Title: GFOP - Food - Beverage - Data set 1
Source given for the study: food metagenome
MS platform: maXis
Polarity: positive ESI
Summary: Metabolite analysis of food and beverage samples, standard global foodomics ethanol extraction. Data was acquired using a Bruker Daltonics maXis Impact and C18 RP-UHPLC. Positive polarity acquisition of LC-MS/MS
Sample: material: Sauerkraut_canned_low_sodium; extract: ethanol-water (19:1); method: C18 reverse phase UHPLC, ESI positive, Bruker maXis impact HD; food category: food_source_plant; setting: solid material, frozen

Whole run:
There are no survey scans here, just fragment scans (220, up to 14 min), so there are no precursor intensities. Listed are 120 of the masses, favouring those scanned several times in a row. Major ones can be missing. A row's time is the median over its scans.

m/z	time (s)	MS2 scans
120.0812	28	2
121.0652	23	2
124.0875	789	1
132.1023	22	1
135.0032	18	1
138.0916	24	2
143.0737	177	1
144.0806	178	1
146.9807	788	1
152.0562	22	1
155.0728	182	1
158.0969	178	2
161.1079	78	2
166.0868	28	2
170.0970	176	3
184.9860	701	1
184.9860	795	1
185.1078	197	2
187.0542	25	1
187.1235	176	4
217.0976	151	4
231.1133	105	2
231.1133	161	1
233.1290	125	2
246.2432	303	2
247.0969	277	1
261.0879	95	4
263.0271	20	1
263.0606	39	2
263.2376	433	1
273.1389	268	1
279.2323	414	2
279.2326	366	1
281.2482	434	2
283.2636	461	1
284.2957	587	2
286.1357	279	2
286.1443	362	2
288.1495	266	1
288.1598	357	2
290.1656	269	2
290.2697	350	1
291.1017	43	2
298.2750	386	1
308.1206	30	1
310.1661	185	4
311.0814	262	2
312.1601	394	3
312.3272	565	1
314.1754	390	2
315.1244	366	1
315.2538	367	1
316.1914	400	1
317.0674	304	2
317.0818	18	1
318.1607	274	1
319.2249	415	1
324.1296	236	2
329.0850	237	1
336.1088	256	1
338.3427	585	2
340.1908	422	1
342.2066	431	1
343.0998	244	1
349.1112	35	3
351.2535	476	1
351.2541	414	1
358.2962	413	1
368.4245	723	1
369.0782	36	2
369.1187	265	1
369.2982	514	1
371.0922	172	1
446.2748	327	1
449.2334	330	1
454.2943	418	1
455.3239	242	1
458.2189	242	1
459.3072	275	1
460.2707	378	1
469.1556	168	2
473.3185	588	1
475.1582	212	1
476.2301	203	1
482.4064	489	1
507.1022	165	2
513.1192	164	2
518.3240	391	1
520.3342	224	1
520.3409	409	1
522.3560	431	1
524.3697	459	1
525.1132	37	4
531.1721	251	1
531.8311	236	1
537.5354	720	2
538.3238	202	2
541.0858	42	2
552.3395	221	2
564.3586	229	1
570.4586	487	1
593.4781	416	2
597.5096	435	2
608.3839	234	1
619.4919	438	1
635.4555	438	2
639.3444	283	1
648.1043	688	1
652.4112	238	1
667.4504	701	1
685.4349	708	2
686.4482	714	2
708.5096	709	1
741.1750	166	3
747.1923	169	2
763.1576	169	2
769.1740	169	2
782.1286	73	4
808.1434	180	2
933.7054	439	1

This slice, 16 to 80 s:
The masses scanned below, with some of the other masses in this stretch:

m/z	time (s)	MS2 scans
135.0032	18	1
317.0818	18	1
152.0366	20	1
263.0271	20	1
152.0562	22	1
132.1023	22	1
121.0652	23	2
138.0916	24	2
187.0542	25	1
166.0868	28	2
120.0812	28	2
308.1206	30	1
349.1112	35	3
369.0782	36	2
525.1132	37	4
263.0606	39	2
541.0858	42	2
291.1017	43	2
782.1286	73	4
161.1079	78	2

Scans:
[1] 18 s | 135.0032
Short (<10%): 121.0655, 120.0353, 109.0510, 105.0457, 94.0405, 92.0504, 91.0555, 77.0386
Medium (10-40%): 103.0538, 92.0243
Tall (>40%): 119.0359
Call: No annotation.

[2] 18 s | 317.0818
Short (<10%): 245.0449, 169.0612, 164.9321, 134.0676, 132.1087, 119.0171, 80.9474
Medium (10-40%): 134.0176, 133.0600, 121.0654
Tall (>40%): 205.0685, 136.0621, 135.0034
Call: Low-mass fragments fit 169.0612 C7H9N2O3+, 136.0621 C5H6N5+, 121.0654 C8H9O+. Commonly read as 136.0621 (protonated adenine), though other structures fit.

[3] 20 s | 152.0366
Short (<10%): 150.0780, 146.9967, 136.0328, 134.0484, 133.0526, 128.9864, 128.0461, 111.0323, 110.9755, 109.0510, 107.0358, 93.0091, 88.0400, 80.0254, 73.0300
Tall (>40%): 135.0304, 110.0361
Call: Unassigned.

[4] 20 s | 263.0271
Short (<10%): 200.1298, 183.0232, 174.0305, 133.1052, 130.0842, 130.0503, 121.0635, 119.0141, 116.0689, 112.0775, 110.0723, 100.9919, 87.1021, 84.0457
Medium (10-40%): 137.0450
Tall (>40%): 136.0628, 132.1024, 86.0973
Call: Not annotated.

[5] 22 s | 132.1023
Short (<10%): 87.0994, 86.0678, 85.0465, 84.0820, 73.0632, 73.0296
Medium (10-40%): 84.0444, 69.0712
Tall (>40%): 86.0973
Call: [M+H]+ of C6H13NO2; a weak lead is Leucine, CC(C)CC(N)C(=O)O or something close to it. (p = 0.62). Likely class: Carboxylic acids and derivatives.
Peaks: m/z 84.0444 C4H6NO+ | m/z 86.0973 C5H12N+ (CH2O2 lost)

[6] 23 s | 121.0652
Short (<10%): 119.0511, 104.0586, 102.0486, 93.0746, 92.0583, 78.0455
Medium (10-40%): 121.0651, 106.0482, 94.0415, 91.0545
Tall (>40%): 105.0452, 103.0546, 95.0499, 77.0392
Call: The ion is C8H9O+. (p = 1.00).
Peaks: m/z 77.0392 C6H5+ (C2H4O lost) | m/z 91.0545 C7H7+ (CH2O lost) | m/z 94.0415 C6H6O+• | m/z 95.0499 C6H7O+ (C2H2 lost) | m/z 103.0546 C8H7+ (H2O lost) | m/z 121.0651 C8H9O+ precursor

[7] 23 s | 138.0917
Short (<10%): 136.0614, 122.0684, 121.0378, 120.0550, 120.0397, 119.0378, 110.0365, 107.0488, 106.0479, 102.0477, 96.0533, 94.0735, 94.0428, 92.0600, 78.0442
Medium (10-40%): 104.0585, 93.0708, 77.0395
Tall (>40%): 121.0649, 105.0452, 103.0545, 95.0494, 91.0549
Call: The ion is C8H12NO+. (p = 1.00).
Peaks: m/z 77.0395 C6H5+ (C2H7NO lost) | m/z 91.0549 C7H7+ (CH5NO lost) | m/z 93.0708 C7H9+ (CH3NO lost) | m/z 95.0494 C6H7O+ (C2H5N lost) | m/z 103.0545 C8H7+ (H2O + NH3 lost) | m/z 121.0649 C8H9O+ (NH3 lost)

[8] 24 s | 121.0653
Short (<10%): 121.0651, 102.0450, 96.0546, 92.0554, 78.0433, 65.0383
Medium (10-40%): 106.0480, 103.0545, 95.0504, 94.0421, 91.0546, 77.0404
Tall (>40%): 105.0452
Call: Best ion formula, uncertain: C8H9O+. Another ion of the same compound would help confirm this. Much of the strong signal is not assigned to this ion.

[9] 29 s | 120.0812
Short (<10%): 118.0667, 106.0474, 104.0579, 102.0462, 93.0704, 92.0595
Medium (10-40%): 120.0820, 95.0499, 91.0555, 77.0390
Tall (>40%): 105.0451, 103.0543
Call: The ion is C8H10N+. A better scan would help confirm this.

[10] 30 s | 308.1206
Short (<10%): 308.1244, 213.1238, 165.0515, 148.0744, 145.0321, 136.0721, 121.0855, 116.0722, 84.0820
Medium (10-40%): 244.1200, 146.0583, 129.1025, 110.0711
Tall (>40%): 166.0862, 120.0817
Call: Low-mass fragments fit 129.1025 C6H13N2O+, 120.0817 C8H10N+, 110.0711 C5H8N3+. Commonly read as 120.0817 (phenylalanine immonium), though other structures fit. Candidate ion formulas, none certain: C9H18N5O7+, score 0.25.

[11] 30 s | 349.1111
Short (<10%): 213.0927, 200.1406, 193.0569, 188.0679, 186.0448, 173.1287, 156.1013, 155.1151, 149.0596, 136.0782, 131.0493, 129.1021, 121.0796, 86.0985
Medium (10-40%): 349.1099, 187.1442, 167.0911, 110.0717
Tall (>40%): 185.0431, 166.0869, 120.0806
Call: Low-mass fragments fit 120.0806 C8H10N+, 110.0717 C5H8N3+. Commonly read as 120.0806 (phenylalanine immonium), though other structures fit.

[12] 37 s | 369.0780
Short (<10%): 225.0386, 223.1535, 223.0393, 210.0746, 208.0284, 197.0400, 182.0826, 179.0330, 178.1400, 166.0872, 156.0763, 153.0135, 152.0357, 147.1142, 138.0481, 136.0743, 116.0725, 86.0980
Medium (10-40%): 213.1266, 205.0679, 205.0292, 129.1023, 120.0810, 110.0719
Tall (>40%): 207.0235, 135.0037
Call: Low-mass fragments fit 166.0872 C9H12NO2+, 129.1023 C6H13N2O+, 120.0810 C8H10N+, 110.0719 C5H8N3+. Commonly read as 110.0719 (histidine immonium), though other structures fit.

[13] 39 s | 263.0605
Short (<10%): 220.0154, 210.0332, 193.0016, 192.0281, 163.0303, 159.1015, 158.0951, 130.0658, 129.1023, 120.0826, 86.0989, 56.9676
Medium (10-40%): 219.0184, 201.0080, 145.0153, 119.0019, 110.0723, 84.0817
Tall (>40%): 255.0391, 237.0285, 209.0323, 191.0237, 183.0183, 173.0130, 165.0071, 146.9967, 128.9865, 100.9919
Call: Low-mass fragments fit 130.0658 C9H8N+.

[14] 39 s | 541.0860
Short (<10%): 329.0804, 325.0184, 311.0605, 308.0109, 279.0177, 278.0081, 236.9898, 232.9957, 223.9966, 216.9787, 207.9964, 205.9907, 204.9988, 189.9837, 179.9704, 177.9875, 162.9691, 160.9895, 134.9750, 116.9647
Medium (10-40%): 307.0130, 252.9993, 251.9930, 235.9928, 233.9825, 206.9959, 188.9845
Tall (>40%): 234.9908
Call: Candidate ion formulas, none certain: C18H22N4NaO12S+, score 0.13.

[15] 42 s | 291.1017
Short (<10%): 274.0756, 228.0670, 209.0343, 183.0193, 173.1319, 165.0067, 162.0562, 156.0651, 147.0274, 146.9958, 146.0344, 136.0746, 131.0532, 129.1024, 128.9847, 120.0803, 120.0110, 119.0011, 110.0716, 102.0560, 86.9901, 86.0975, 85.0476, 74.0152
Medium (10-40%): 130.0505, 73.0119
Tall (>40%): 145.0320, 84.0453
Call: [M+H]+ of C11H18N2O5S, probably Glutamyl-S-allylcysteine, C=CCSCC(NC(=O)CCC(N)C(=O)O)C(=O)O. (p = 0.82).
Structure candidates for C11H18N2O5S [M+H]+, most likely first: 0.82 Glutamyl-S-allylcysteine, C=CCSCC(NC(=O)CCC(N)C(=O)O)C(=O)O | 0.18 something else
Peaks: m/z 73.0119 C3H5S+ | m/z 84.0453 C4H6NO+ | m/z 130.0505 C5H8NO3+ (C6H11NO2S lost) | m/z 145.0320 C6H9O2S+ (C5H10N2O3 lost) | m/z 147.0274 C9H7S+

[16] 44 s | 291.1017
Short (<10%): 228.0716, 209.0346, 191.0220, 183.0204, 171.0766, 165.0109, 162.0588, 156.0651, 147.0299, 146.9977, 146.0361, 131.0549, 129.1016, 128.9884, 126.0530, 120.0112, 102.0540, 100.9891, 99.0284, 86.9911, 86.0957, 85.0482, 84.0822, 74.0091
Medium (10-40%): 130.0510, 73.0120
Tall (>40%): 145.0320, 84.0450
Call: [M+H]+ of C11H18N2O5S; best candidate, uncertain: CC=CSCC(NC(=O)CCC(N)C(=O)O)C(=O)O. (p = 0.61).
Structure candidates for C11H18N2O5S [M+H]+, most likely first: 0.61 CC=CSCC(NC(=O)CCC(N)C(=O)O)C(=O)O | 0.39 something else
Peaks: m/z 84.0450 C4H6NO+ | m/z 130.0510 C5H8NO3+ (C6H11NO2S lost) | m/z 145.0320 C6H9O2S+ (C5H10N2O3 lost) | m/z 147.0299 C5H7O5+ (C6H12N2S lost)

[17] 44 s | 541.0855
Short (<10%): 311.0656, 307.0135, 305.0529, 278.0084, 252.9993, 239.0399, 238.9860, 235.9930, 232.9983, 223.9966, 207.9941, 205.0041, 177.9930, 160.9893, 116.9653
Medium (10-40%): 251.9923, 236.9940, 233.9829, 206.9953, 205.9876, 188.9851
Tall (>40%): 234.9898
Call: Not annotated.

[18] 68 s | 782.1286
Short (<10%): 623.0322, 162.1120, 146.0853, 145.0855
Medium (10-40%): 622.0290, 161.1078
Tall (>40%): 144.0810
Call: Low-mass fragments fit 161.1078 C10H13N2+, 144.0810 C10H10N+.

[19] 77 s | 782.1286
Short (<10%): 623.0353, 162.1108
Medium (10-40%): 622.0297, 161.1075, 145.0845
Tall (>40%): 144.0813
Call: Low-mass fragments fit 161.1075 C10H13N2+, 144.0813 C10H10N+.

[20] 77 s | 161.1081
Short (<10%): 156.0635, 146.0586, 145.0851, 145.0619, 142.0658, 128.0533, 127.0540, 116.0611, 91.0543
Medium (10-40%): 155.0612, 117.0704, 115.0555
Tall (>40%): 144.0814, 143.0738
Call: [M+H]+ of C10H12N2, probably Tryptamine, NCCc1c[nH]c2ccccc12. (p = 0.83). Likely class: Indoles and derivatives.
Structure candidates for C10H12N2 [M+H]+, most likely first: 0.83 Tryptamine, NCCc1c[nH]c2ccccc12 | 0.17 something else
Peaks: m/z 115.0555 C9H7+ (CH6N2 lost) | m/z 117.0704 C9H9+ (CH4N2 lost) | m/z 143.0738 C10H9N+• | m/z 144.0814 C10H10N+ (NH3 lost)

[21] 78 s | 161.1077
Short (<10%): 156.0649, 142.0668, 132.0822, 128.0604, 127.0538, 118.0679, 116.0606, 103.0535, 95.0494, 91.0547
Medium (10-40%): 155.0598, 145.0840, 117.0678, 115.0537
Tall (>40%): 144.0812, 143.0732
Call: [M+H]+ of C10H12N2, probably Tryptamine, NCCc1c[nH]c2ccccc12. (p = 0.83).
Structure candidates for C10H12N2 [M+H]+, most likely first: 0.83 Tryptamine, NCCc1c[nH]c2ccccc12 | 0.17 something else
Peaks: m/z 91.0547 C7H7+ (C3H6N2 lost) | m/z 115.0537 C9H7+ (CH6N2 lost) | m/z 143.0732 C10H9N+• | m/z 144.0812 C10H10N+ (NH3 lost)

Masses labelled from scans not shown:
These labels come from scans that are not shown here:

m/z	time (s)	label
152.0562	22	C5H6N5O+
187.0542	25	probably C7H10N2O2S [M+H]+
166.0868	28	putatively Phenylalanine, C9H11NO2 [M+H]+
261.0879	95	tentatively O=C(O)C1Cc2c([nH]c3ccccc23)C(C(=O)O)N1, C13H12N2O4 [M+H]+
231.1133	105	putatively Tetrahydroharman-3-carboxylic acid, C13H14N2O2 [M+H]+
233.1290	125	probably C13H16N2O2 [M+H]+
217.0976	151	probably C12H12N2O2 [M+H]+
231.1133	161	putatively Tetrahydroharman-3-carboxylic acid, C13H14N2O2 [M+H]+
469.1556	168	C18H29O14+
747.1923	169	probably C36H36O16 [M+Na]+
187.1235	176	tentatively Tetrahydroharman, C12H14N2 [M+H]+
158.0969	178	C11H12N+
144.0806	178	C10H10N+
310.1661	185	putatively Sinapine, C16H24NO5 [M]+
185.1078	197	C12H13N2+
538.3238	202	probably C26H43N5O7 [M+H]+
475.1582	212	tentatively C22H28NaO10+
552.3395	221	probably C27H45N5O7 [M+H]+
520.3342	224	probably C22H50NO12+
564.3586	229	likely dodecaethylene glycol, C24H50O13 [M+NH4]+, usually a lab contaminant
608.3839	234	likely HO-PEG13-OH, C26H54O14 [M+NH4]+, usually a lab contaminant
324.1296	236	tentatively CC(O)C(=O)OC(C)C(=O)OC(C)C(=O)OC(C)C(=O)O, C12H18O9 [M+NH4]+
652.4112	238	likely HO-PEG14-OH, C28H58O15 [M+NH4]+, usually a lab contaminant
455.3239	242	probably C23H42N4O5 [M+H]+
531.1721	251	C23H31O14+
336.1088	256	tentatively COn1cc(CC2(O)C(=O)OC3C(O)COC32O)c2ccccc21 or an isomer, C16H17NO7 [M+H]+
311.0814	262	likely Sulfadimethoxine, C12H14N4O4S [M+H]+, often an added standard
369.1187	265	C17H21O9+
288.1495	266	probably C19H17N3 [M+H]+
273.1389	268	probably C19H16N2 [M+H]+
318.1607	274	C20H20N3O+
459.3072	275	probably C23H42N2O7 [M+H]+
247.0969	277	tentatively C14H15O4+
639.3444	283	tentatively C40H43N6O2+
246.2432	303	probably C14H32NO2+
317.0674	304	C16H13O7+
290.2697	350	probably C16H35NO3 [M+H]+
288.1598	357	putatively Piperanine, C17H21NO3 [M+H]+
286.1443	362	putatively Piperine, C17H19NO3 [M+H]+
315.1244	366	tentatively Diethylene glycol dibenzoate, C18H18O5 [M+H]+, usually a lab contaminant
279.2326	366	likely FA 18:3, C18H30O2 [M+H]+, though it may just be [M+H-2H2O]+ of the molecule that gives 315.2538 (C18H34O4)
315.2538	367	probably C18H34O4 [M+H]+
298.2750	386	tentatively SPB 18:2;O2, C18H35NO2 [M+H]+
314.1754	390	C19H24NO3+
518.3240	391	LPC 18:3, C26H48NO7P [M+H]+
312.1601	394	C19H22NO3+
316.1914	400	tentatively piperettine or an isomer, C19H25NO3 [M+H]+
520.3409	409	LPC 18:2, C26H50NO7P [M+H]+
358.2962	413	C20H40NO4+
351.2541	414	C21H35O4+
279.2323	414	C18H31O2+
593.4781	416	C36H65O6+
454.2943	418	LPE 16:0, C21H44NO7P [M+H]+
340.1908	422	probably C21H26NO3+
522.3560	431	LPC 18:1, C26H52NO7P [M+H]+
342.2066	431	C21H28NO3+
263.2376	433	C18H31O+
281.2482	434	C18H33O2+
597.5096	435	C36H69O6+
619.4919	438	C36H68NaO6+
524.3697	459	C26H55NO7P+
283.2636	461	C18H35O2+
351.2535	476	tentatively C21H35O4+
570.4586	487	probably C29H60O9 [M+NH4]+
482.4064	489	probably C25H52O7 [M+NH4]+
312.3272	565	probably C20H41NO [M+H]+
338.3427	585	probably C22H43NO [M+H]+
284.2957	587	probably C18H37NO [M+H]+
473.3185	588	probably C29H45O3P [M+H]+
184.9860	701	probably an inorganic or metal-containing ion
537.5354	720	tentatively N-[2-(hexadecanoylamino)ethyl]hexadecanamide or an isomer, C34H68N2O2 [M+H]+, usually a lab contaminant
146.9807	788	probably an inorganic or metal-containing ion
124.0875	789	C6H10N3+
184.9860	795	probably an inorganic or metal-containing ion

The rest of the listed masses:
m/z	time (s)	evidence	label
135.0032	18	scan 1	not assigned
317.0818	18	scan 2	not assigned
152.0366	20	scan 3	not assigned
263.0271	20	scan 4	not assigned
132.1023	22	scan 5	tentatively Leucine or an isomer, C6H13NO2 [M+H]+
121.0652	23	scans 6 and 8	C8H9O+
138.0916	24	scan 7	C8H12NO+
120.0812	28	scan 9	probably C8H10N+
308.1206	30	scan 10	not assigned
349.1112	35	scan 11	not assigned
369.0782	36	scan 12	not assigned
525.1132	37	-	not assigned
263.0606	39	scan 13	not assigned
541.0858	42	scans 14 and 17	not assigned
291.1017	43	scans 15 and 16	likely Glutamyl-S-allylcysteine, C11H18N2O5S [M+H]+
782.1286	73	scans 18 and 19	not assigned
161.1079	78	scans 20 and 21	likely Tryptamine, C10H12N2 [M+H]+
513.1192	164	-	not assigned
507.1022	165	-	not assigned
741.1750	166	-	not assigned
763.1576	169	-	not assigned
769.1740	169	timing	probably [M+2Na-H]+ of the molecule that gives 747.1923 (C36H36O16)
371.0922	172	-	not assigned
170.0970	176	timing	probably [M+H-NH3]+ of the molecule that gives 187.1235 (tentatively Tetrahydroharman)
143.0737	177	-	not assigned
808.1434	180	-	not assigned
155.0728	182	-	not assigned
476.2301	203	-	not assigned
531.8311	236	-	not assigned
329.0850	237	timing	probably [M+Na]+ of the molecule that gives 324.1296 (tentatively CC(O)C(=O)OC(C)C(=O)OC(C)C(=O)OC(C)C(=O)O)
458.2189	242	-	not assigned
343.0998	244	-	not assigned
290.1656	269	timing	probably [M+NH4]+ of the molecule that gives 273.1389 (C19H16N2)
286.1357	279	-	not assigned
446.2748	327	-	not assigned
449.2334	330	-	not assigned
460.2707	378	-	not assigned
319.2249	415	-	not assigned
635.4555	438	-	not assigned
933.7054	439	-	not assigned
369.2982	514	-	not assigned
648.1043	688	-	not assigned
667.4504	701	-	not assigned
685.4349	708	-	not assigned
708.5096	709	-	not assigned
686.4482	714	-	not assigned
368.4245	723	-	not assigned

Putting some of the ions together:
- At 169 s, 2 masses probably come from one molecule, C36H36O16: 747.1923 [M+Na]+ and 769.1740 [M+2Na-H]+.
- At 176 s, 2 masses probably come from one molecule, tentatively Tetrahydroharman (C12H14N2): 187.1235 [M+H]+ and 170.0970 [M+H-NH3]+.
- At 236 s, 2 masses probably come from one molecule, tentatively CC(O)C(=O)OC(C)C(=O)OC(C)C(=O)OC(C)C(=O)O (C12H18O9): 324.1296 [M+NH4]+ and 329.0850 [M+Na]+.
- At 268 s, 2 masses probably come from one molecule, C19H16N2: 273.1389 [M+H]+ and 290.1656 [M+NH4]+.